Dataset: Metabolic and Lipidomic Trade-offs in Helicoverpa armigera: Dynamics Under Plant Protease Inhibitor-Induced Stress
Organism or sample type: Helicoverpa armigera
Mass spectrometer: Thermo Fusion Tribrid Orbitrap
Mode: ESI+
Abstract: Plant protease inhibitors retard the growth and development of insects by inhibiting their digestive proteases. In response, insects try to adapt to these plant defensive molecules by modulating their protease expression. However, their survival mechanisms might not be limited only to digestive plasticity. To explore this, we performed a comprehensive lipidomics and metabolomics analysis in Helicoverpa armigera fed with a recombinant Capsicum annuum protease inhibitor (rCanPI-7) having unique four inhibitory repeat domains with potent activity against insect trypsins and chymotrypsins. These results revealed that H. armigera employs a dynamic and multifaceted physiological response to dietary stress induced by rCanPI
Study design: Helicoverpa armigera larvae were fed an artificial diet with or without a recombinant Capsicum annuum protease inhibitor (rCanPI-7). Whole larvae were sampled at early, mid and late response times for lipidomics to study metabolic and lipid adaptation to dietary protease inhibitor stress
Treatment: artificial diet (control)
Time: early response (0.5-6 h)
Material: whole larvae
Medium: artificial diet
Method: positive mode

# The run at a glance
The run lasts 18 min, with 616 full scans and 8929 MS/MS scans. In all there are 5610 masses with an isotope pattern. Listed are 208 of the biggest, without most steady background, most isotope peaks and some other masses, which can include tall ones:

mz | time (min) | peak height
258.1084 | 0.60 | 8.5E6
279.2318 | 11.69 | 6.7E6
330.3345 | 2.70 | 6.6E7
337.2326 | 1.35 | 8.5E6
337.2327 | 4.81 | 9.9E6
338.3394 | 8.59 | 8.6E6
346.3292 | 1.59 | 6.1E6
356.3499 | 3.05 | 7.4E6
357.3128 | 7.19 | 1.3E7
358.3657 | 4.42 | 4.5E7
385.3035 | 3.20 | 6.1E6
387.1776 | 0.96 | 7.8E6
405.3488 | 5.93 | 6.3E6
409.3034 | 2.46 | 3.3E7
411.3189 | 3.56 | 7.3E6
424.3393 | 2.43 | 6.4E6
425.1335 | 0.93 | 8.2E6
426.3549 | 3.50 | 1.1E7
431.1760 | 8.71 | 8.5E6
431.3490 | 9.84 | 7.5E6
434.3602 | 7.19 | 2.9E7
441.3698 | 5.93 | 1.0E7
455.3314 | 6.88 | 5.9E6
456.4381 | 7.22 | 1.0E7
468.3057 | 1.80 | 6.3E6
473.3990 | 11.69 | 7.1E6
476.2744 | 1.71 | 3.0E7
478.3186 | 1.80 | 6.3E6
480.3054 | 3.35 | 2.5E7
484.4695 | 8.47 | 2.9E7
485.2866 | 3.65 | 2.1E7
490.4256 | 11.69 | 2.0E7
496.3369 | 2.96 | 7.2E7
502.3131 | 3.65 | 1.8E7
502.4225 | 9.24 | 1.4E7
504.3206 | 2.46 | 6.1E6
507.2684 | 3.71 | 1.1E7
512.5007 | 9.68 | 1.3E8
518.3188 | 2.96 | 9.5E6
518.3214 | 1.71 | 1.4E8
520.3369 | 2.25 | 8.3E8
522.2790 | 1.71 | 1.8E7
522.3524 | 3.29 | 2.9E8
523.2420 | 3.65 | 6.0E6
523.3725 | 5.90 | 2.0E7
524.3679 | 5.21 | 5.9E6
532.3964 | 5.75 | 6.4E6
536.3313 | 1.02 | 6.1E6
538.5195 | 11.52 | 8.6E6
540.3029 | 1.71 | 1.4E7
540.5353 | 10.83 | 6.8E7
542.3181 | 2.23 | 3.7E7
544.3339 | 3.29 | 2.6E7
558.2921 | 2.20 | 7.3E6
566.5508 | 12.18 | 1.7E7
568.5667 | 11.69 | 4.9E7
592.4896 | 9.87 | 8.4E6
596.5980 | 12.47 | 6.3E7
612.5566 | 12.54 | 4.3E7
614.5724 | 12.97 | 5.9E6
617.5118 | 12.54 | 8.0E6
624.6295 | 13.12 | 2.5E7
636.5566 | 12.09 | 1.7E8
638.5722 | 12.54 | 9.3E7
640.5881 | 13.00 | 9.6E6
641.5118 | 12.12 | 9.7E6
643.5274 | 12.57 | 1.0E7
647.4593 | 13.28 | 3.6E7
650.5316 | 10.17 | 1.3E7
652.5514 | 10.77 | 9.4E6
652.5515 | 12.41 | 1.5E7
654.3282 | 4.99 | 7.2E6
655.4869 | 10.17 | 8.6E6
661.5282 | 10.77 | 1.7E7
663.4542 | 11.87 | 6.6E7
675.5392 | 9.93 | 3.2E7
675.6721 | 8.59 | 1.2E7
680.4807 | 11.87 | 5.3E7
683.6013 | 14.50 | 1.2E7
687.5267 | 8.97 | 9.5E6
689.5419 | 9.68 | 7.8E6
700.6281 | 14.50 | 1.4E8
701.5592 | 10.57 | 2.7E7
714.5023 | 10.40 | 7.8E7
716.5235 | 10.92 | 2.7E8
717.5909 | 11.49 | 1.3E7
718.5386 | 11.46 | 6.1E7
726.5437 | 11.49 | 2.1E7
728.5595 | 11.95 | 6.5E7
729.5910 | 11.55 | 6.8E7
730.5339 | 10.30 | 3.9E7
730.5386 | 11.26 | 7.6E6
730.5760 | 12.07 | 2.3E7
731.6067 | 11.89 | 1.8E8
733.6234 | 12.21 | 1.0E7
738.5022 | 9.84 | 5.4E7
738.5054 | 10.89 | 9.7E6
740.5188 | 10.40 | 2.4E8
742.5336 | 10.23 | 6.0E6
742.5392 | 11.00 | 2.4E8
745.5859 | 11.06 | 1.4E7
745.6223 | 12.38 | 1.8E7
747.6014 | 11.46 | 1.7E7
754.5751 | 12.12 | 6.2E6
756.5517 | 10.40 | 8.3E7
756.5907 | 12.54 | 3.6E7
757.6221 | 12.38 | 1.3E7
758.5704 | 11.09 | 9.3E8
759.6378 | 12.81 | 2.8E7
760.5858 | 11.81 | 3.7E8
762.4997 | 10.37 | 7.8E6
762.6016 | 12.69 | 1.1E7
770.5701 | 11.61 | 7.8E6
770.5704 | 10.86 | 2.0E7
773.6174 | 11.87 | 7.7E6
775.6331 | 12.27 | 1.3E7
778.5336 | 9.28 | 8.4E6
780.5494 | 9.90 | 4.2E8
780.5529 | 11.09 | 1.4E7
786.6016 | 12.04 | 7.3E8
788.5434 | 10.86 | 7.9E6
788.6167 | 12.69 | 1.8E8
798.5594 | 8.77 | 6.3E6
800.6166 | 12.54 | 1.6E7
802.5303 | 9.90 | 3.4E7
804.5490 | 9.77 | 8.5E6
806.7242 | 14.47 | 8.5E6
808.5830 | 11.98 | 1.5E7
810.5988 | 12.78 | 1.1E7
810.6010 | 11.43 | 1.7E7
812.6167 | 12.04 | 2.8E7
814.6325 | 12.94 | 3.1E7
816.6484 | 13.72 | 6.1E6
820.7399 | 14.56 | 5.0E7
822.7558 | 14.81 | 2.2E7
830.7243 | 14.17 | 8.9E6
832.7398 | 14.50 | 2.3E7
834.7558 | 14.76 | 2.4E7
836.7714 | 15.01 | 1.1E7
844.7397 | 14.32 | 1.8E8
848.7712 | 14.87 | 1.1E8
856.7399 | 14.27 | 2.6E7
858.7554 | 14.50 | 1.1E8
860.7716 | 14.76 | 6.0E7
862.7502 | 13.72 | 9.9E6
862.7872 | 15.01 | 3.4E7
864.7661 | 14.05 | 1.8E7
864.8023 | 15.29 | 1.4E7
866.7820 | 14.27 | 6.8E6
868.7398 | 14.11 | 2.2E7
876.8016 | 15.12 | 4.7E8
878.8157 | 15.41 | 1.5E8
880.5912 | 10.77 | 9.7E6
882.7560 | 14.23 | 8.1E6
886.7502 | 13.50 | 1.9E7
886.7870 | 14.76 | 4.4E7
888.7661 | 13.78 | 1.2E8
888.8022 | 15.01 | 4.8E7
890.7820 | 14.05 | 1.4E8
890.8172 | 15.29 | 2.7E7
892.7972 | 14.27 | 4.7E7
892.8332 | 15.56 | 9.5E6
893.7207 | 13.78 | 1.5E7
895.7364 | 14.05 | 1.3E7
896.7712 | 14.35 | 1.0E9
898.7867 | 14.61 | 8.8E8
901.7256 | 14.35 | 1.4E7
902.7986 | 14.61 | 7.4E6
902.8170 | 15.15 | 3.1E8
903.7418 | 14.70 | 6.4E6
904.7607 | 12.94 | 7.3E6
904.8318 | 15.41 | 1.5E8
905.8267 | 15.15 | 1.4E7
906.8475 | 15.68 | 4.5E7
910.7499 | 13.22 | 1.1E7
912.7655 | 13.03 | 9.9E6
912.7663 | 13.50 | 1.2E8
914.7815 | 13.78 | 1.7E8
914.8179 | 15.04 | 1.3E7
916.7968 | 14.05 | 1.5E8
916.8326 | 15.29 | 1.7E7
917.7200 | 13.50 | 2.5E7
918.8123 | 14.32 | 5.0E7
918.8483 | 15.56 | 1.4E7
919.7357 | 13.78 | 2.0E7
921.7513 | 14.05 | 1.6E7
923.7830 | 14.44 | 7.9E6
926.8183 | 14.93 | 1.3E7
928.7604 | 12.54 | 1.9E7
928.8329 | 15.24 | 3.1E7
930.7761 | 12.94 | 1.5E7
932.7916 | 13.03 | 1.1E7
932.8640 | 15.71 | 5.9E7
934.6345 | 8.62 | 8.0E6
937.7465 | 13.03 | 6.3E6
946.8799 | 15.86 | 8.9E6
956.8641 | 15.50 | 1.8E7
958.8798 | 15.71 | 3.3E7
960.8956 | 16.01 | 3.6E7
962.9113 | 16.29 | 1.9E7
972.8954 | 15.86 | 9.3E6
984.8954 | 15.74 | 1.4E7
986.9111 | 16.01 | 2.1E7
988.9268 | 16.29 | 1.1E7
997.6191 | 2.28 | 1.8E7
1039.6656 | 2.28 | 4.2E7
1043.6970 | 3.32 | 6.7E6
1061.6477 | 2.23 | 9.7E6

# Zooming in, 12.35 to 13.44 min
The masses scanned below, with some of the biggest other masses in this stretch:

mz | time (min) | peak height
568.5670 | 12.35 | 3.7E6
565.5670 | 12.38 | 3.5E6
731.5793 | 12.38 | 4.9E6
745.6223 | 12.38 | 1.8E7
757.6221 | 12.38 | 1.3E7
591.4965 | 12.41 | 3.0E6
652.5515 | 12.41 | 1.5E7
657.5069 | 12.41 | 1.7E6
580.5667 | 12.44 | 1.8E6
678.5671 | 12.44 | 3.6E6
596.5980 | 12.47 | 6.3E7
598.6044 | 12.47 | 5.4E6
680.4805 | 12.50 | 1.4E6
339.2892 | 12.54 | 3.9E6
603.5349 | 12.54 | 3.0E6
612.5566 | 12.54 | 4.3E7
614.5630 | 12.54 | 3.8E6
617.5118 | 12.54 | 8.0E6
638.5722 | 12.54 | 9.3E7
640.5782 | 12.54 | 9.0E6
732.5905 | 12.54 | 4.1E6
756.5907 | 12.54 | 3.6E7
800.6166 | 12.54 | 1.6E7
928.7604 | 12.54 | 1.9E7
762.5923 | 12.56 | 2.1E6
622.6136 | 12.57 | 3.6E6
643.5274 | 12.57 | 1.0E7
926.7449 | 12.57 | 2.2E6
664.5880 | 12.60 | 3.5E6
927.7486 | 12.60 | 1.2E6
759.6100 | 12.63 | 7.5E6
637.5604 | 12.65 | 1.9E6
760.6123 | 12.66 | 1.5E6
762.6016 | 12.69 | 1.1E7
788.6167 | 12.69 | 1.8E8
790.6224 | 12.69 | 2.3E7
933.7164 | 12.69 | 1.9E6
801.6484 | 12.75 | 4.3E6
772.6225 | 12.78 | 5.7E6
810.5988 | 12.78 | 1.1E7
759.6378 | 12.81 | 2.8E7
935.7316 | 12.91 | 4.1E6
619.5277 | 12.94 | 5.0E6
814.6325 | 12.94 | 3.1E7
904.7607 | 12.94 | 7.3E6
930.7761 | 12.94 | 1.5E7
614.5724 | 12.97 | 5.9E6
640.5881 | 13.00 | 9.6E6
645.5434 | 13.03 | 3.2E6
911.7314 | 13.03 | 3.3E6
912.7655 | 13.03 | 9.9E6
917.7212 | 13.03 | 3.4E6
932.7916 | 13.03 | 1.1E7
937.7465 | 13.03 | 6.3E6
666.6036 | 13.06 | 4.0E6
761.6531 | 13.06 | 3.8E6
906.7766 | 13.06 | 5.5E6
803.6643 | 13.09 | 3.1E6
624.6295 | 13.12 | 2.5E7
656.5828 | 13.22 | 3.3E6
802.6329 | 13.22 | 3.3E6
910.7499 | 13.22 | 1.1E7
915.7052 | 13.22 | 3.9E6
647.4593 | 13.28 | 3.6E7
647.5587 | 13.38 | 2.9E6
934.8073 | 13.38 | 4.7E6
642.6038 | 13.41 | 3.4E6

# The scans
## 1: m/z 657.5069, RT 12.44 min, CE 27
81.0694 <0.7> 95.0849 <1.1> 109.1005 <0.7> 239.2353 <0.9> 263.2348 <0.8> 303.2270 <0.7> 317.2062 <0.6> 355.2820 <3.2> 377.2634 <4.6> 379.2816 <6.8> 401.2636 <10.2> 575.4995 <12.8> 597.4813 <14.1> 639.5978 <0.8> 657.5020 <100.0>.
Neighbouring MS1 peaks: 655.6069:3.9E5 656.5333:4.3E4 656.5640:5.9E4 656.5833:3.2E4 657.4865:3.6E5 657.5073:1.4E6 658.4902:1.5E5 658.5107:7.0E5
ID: Best ion formula, uncertain: C39H70NaO6+.

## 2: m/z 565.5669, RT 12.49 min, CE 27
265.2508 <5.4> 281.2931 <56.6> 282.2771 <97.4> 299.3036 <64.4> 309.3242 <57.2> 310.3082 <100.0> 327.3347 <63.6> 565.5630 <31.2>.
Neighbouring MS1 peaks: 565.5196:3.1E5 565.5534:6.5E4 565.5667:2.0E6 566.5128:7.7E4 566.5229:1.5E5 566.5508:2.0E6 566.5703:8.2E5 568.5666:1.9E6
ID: [M+H]+ of C36H72N2O2; a weak lead is N-[2-(hexadecanoylamino)ethyl]octadecanamide, CCCCCCCCCCCCCCCCCC(=O)NCCNC(=O)CCCCCCCCCCCCCCC or something close to it. Class: Fatty Acyls.
Structure candidates for C36H72N2O2 [M+H]+, most likely first:
- N-[2-(hexadecanoylamino)ethyl]octadecanamide, CCCCCCCCCCCCCCCCCC(=O)NCCNC(=O)CCCCCCCCCCCCCCC (42%)
- other (58%)

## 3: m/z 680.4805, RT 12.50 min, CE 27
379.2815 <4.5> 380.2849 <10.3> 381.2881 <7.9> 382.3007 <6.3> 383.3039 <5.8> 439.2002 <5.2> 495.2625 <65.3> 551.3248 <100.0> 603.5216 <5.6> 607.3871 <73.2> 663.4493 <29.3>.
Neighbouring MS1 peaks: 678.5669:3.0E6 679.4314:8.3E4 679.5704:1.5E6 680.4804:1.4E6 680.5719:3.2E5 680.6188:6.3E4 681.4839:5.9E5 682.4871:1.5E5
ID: Neutral losses: NH3 to 663.4493. [M+NH4]+ of C42H63O4P; probably Tris(2,4-di-tert-butylphenyl)phosphate, CC(C)(C)c1ccc(OP(=O)(Oc2ccc(C(C)(C)C)cc2C(C)(C)C)Oc2ccc(C(C)(C)C)cc2C(C)(C)C)c(C(C)(C)C)c1 or a near isomer. Class: Organic phosphoric acids and derivatives.
Structure candidates for C42H63O4P [M+NH4]+, most likely first:
- Tris(2,4-di-tert-butylphenyl)phosphate, CC(C)(C)c1ccc(OP(=O)(Oc2ccc(C(C)(C)C)cc2C(C)(C)C)Oc2ccc(C(C)(C)C)cc2C(C)(C)C)c(C(C)(C)C)c1 (35%)
- tris(3,5-ditert-butylphenyl) phosphate, CC(C)(C)c1cc(OP(=O)(Oc2cc(C(C)(C)C)cc(C(C)(C)C)c2)Oc2cc(C(C)(C)C)cc(C(C)(C)C)c2)cc(C(C)(C)C)c1 (4%)
- other (61%)

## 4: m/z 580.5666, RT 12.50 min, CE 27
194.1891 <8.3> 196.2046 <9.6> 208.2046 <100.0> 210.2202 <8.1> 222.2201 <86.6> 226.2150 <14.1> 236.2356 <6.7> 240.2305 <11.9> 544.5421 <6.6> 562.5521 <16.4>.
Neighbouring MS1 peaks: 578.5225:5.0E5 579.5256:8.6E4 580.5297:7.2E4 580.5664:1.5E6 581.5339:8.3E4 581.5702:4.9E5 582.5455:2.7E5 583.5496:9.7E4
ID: Composition C37H74NO3+; not identified further. Class: Sphingolipids.

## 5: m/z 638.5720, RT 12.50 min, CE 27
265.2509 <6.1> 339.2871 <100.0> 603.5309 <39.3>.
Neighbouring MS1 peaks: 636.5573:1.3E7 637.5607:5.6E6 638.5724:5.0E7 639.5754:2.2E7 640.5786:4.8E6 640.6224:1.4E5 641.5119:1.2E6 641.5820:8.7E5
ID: diacylglycerol; DG 18:1_18:1; C39H72O5; [M+NH4]+.

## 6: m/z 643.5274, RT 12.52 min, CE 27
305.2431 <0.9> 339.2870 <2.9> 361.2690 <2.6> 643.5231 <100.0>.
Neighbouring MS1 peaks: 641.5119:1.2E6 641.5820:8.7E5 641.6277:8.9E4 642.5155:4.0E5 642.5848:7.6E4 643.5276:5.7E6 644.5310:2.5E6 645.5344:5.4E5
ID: Elutes with scan 5, and together they fit one molecule, C39H72O5, as [M+NH4]+ there and [M+Na]+ here. The ion is then C39H72NaO5+.

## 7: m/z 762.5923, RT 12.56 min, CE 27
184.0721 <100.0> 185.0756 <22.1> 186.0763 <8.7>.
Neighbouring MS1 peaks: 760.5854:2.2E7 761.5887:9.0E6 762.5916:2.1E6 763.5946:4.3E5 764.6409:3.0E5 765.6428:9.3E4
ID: Likely the lipid PC 34:1 (C42H82NO8P, [M+H]+). What was isolated is the M+2 isotope of that ion.

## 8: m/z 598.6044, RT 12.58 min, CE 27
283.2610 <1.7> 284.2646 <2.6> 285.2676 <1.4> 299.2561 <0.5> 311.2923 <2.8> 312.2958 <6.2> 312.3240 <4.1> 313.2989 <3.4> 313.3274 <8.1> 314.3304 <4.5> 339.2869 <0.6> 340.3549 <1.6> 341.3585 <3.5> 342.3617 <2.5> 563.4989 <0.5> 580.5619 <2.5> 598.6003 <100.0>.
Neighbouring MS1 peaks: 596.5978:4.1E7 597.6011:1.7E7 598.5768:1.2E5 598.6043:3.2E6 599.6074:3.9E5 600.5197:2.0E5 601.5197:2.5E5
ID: Composition C38H78NO3+; not identified further. What was isolated is the M+2 isotope of that ion.

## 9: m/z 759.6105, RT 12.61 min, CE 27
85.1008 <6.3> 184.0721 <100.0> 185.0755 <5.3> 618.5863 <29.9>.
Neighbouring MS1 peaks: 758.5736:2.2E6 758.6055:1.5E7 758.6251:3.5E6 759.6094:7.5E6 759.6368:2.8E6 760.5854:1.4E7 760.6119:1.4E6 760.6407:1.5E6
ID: Neutral losses: C2H8NO4P to 618.5863. Composition C43H85NO7P+; not identified further. Class: Glycerophospholipids. What was isolated is the M+1 isotope of that ion.

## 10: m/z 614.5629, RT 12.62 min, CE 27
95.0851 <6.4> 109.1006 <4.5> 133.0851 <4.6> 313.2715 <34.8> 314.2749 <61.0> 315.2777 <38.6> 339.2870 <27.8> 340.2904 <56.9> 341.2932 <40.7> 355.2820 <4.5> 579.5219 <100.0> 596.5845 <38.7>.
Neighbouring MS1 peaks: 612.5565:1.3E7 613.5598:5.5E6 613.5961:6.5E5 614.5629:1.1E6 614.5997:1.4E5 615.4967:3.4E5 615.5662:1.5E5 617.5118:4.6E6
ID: Neutral losses: H2O + NH3 to 579.5219. Best ion formula, uncertain: C37H74NO5+. What was isolated is the M+2 isotope of that ion.

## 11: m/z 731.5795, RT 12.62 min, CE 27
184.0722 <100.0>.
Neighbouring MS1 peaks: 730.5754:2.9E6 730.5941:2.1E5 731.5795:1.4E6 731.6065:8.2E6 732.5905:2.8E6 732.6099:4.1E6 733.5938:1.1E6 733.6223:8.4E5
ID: Composition C41H81NO7P+; not identified further. Class: Glycerophospholipids. What was isolated is the M+1 isotope of that ion. The spectrum may be mixed.

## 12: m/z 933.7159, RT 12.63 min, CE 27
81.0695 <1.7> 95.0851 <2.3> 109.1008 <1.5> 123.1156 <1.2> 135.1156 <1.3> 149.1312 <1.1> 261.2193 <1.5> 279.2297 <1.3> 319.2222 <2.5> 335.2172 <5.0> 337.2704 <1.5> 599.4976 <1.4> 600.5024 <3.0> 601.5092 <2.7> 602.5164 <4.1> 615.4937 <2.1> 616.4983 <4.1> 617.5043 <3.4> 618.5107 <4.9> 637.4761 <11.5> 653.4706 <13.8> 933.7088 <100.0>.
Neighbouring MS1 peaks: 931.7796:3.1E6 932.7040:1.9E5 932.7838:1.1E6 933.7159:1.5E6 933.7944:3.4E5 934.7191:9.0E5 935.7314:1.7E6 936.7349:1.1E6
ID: Best ion formula, uncertain: C57H98NaO8+.

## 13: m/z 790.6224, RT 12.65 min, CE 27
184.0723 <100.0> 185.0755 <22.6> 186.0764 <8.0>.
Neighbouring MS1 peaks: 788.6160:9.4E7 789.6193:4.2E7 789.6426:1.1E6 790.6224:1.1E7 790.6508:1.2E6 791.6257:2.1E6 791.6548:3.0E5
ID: Likely the lipid PC 36:1 (C44H86NO8P, [M+H]+). What was isolated is the M+2 isotope of that ion.

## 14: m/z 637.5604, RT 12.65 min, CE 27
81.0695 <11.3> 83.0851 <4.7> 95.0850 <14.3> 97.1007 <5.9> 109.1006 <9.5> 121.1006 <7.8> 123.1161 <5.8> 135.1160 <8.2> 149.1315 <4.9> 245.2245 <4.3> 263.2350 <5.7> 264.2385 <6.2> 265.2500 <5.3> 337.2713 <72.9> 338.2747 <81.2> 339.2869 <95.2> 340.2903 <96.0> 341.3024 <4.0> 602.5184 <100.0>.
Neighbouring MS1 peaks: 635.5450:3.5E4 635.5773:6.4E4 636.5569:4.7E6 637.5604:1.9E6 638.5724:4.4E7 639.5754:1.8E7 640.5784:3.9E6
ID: Neutral losses: H2O + NH3 to 602.5184. Best ion formula, uncertain: C39H74NO5+.

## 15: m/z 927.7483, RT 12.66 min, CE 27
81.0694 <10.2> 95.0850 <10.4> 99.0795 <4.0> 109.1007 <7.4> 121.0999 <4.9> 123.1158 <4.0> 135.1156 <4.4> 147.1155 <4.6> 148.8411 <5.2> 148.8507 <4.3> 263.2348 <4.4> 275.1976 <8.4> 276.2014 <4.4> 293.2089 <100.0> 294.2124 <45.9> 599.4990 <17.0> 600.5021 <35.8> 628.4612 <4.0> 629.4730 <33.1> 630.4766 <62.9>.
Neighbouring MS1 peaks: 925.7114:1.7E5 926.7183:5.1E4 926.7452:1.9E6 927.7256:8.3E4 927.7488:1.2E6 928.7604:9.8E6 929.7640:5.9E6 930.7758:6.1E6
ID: Best ion formula, uncertain: C57H100NO8+.

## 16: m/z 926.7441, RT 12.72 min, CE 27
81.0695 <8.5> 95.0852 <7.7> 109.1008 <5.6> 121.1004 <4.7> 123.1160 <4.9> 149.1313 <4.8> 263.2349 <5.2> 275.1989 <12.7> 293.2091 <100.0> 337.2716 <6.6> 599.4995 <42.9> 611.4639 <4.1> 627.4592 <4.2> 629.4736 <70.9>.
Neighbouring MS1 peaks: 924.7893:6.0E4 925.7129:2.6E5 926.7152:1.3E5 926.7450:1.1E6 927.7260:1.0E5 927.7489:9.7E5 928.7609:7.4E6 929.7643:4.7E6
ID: Best ion formula, uncertain: C57H100NO8+.

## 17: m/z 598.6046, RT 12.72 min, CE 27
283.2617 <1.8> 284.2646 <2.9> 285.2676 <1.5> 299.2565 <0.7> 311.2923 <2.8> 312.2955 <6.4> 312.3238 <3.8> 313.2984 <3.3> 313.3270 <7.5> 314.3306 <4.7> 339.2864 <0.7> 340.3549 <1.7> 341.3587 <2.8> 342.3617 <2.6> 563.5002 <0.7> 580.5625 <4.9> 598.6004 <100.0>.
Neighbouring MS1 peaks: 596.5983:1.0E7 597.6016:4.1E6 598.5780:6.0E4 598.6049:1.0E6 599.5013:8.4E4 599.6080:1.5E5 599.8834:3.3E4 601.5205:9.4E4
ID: Best ion formula, uncertain: C38H78NO3+. What was isolated is the M+2 isotope of that ion.

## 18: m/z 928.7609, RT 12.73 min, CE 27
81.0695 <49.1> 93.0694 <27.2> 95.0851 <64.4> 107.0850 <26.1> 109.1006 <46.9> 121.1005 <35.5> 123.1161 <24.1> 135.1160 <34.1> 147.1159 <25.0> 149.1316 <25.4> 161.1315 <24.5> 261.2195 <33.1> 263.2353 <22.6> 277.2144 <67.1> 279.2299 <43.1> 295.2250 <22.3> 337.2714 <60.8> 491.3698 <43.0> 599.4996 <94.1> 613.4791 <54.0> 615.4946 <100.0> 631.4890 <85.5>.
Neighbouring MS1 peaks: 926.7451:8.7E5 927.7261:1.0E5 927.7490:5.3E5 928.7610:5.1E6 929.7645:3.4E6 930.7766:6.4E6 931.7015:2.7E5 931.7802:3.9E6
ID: Best ion formula, uncertain: C57H102NO8+.

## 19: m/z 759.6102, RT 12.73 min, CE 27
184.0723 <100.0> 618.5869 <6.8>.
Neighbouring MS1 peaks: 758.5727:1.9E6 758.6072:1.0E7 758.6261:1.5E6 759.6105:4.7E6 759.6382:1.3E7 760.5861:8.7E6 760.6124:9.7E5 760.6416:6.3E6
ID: Composition C43H85NO7P+; not identified further. Class: Glycerophospholipids. What was isolated is the M+1 isotope of that ion. The spectrum may be mixed.

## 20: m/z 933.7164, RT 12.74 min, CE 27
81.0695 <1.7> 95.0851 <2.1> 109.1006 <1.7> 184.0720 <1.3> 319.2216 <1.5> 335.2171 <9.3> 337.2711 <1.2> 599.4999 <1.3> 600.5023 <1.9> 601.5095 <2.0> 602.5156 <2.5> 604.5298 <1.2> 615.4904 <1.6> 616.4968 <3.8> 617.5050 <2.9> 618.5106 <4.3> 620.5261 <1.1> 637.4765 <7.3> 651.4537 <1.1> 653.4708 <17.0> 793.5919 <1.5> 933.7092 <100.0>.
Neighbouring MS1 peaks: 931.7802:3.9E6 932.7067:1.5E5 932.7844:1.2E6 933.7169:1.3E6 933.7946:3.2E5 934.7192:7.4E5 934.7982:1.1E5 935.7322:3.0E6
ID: Best ion formula, uncertain: C57H98NaO8+.

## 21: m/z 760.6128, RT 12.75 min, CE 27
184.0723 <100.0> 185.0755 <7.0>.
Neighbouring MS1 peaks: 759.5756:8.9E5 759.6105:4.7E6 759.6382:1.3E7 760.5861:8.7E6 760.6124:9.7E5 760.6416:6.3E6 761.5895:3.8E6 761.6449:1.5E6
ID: Lipid PC O-35:1 (C43H86NO7P, [M+H]+); chains and positions are not fixed.

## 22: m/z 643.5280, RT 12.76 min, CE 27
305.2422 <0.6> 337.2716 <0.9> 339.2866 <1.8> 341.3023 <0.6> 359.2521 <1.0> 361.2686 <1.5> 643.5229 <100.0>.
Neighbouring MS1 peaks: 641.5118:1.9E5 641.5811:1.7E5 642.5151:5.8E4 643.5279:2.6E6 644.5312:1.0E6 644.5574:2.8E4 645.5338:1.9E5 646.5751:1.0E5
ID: This mass peaks at the same time as that of scan 5, and together they fit one molecule, C39H72O5, as [M+NH4]+ there and [M+Na]+ here. That would make the ion C39H72NaO5+.

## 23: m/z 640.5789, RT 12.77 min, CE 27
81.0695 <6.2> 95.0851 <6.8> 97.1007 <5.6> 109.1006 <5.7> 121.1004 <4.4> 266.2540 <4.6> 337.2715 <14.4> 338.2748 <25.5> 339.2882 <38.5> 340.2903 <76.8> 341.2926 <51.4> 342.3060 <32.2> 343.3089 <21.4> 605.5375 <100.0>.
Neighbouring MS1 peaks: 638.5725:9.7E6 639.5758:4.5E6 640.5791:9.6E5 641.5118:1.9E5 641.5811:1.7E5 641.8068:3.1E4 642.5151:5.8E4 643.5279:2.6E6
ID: Neutral losses: H2O + NH3 to 605.5375. Best ion formula, uncertain: C39H76NO5+. Class: Glycerolipids. What was isolated is the M+2 isotope of that ion.

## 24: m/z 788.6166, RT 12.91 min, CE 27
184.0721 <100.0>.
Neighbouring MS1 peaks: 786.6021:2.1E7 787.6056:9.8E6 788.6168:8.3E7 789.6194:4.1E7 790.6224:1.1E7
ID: Ion C44H87NO8P+, likely [M+H]+ of C44H86NO8P; structure open. Class: Glycerophospholipids.

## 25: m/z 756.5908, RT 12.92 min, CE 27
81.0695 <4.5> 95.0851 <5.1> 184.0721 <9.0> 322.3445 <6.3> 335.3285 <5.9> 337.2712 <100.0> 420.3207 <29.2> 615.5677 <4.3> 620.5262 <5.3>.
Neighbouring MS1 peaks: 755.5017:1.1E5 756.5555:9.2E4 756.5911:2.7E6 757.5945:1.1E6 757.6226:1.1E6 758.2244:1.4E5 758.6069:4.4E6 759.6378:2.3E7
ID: Composition C43H83NO7P+; not identified further. Class: Glycerophospholipids.

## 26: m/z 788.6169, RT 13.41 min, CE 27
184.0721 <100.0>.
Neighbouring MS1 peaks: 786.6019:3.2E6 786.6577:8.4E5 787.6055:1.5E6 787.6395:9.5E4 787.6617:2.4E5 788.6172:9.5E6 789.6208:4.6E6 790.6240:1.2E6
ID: Ion C44H87NO8P+, likely [M+H]+ of C44H86NO8P; structure open. Class: Glycerophospholipids.

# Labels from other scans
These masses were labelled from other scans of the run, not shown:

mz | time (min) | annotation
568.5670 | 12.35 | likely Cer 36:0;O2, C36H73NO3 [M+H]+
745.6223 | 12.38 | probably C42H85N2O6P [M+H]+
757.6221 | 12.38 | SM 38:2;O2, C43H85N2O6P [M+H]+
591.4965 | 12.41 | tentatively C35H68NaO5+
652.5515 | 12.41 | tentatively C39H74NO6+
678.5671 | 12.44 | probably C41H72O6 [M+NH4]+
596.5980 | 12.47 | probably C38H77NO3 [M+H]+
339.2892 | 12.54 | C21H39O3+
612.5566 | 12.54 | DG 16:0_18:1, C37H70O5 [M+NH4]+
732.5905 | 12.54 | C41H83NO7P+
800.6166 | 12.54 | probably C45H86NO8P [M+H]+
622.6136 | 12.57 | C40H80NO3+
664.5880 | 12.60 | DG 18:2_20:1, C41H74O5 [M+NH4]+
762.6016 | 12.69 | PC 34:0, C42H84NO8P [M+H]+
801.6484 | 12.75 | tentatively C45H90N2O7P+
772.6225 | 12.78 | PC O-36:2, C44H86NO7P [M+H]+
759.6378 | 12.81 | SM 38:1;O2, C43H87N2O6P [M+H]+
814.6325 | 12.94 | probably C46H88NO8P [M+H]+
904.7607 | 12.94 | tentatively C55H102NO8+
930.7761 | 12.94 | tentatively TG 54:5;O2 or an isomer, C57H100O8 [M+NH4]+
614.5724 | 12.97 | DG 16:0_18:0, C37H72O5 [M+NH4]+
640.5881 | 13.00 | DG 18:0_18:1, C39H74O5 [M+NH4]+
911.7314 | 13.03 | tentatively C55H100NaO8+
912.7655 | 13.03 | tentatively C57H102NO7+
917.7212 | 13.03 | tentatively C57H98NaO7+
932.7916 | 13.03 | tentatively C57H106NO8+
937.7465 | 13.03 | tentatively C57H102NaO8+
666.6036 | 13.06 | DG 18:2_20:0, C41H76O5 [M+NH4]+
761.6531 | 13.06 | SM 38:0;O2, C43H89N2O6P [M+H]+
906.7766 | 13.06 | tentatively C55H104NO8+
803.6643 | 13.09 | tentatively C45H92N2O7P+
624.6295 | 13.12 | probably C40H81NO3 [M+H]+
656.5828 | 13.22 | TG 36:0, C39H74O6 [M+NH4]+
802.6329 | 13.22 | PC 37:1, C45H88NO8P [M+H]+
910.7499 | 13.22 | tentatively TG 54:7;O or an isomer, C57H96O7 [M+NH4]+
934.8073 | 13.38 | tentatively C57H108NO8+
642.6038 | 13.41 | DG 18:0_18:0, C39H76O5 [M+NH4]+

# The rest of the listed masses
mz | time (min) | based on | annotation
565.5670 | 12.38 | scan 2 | tentatively N-[2-(hexadecanoylamino)ethyl]octadecanamide or an isomer, C36H72N2O2 [M+H]+, usually a lab contaminant
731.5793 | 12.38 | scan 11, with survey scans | probably an isotope peak of 730.5755
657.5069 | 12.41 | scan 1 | tentatively C39H70NaO6+
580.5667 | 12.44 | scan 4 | C37H74NO3+
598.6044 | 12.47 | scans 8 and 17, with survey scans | probably an isotope peak of 596.5980
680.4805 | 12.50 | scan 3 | likely Tris(2,4-di-tert-butylphenyl)phosphate or an isomer, C42H63O4P [M+NH4]+, usually a lab contaminant
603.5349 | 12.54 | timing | probably [M+H-H2O]+ of the molecule that gives 638.5722 (DG 18:1_18:1)
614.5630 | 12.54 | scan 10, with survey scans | probably an isotope peak of 612.5566
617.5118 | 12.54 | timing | probably [M+Na]+ of the molecule that gives 612.5566 (DG 16:0_18:1)
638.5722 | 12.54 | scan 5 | DG 18:1_18:1, C39H72O5 [M+NH4]+
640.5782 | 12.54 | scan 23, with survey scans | probably an isotope peak of 638.5722
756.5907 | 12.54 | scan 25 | C43H83NO7P+
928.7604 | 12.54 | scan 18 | tentatively C57H102NO8+
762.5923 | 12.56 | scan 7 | perhaps an isotope peak of C42H83NO8P+
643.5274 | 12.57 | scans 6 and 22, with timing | probably [M+Na]+ of the molecule that gives 638.5722 (DG 18:1_18:1)
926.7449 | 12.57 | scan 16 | tentatively C57H100NO8+
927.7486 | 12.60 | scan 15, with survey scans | probably an isotope peak of 926.7449
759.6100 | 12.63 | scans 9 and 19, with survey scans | probably an isotope peak of 758.6065
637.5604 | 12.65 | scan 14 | perhaps an isotope peak of C39H74NO5+
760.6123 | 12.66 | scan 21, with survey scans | probably an isotope peak of 758.6065, and not the ion that its scan alone suggests
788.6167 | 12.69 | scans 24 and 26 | probably C44H86NO8P [M+H]+
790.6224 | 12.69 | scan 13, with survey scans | probably an isotope peak of 788.6167
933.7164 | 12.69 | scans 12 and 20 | tentatively C57H98NaO8+
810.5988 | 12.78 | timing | probably [M+Na]+ of the molecule that gives 788.6167 (C44H86NO8P)
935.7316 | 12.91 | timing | probably [M+Na]+ of the molecule that gives 930.7761 (tentatively TG 54:5;O2 or an isomer)
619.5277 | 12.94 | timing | probably [M+Na]+ of the molecule that gives 614.5724 (DG 16:0_18:0)
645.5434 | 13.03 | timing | probably [M+Na]+ of the molecule that gives 640.5881 (DG 18:0_18:1)
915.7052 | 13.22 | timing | probably [M+Na]+ of the molecule that gives 910.7499 (tentatively TG 54:7;O or an isomer)
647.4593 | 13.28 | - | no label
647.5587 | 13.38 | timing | probably [M+Na]+ of the molecule that gives 642.6038 (DG 18:0_18:0)

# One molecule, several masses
- At 12.54 min, 3 masses probably come from one molecule, DG 18:1_18:1 (C39H72O5): 638.5722 [M+NH4]+, 643.5274 [M+Na]+ and 603.5349 [M+H-H2O]+.
- At 12.54 min, 2 masses probably come from one molecule, DG 16:0_18:1 (C37H70O5): 612.5566 [M+NH4]+ and 617.5118 [M+Na]+.
- At 12.69 min, 2 masses probably come from one molecule, C44H86NO8P: 788.6167 [M+H]+ and 810.5988 [M+Na]+.
- At 12.94 min, 2 masses probably come from one molecule, tentatively TG 54:5;O2 or an isomer (C57H100O8): 930.7761 [M+NH4]+ and 935.7316 [M+Na]+.
- At 12.97 min, 2 masses probably come from one molecule, DG 16:0_18:0 (C37H72O5): 614.5724 [M+NH4]+ and 619.5277 [M+Na]+.
- At 13.00 min, 2 masses probably come from one molecule, DG 18:0_18:1 (C39H74O5): 640.5881 [M+NH4]+ and 645.5434 [M+Na]+.
- At 13.22 min, 2 masses probably come from one molecule, tentatively TG 54:7;O or an isomer (C57H96O7): 910.7499 [M+NH4]+ and 915.7052 [M+Na]+.
- At 13.41 min, 2 masses probably come from one molecule, DG 18:0_18:0 (C39H76O5): 642.6038 [M+NH4]+ and 647.5587 [M+Na]+.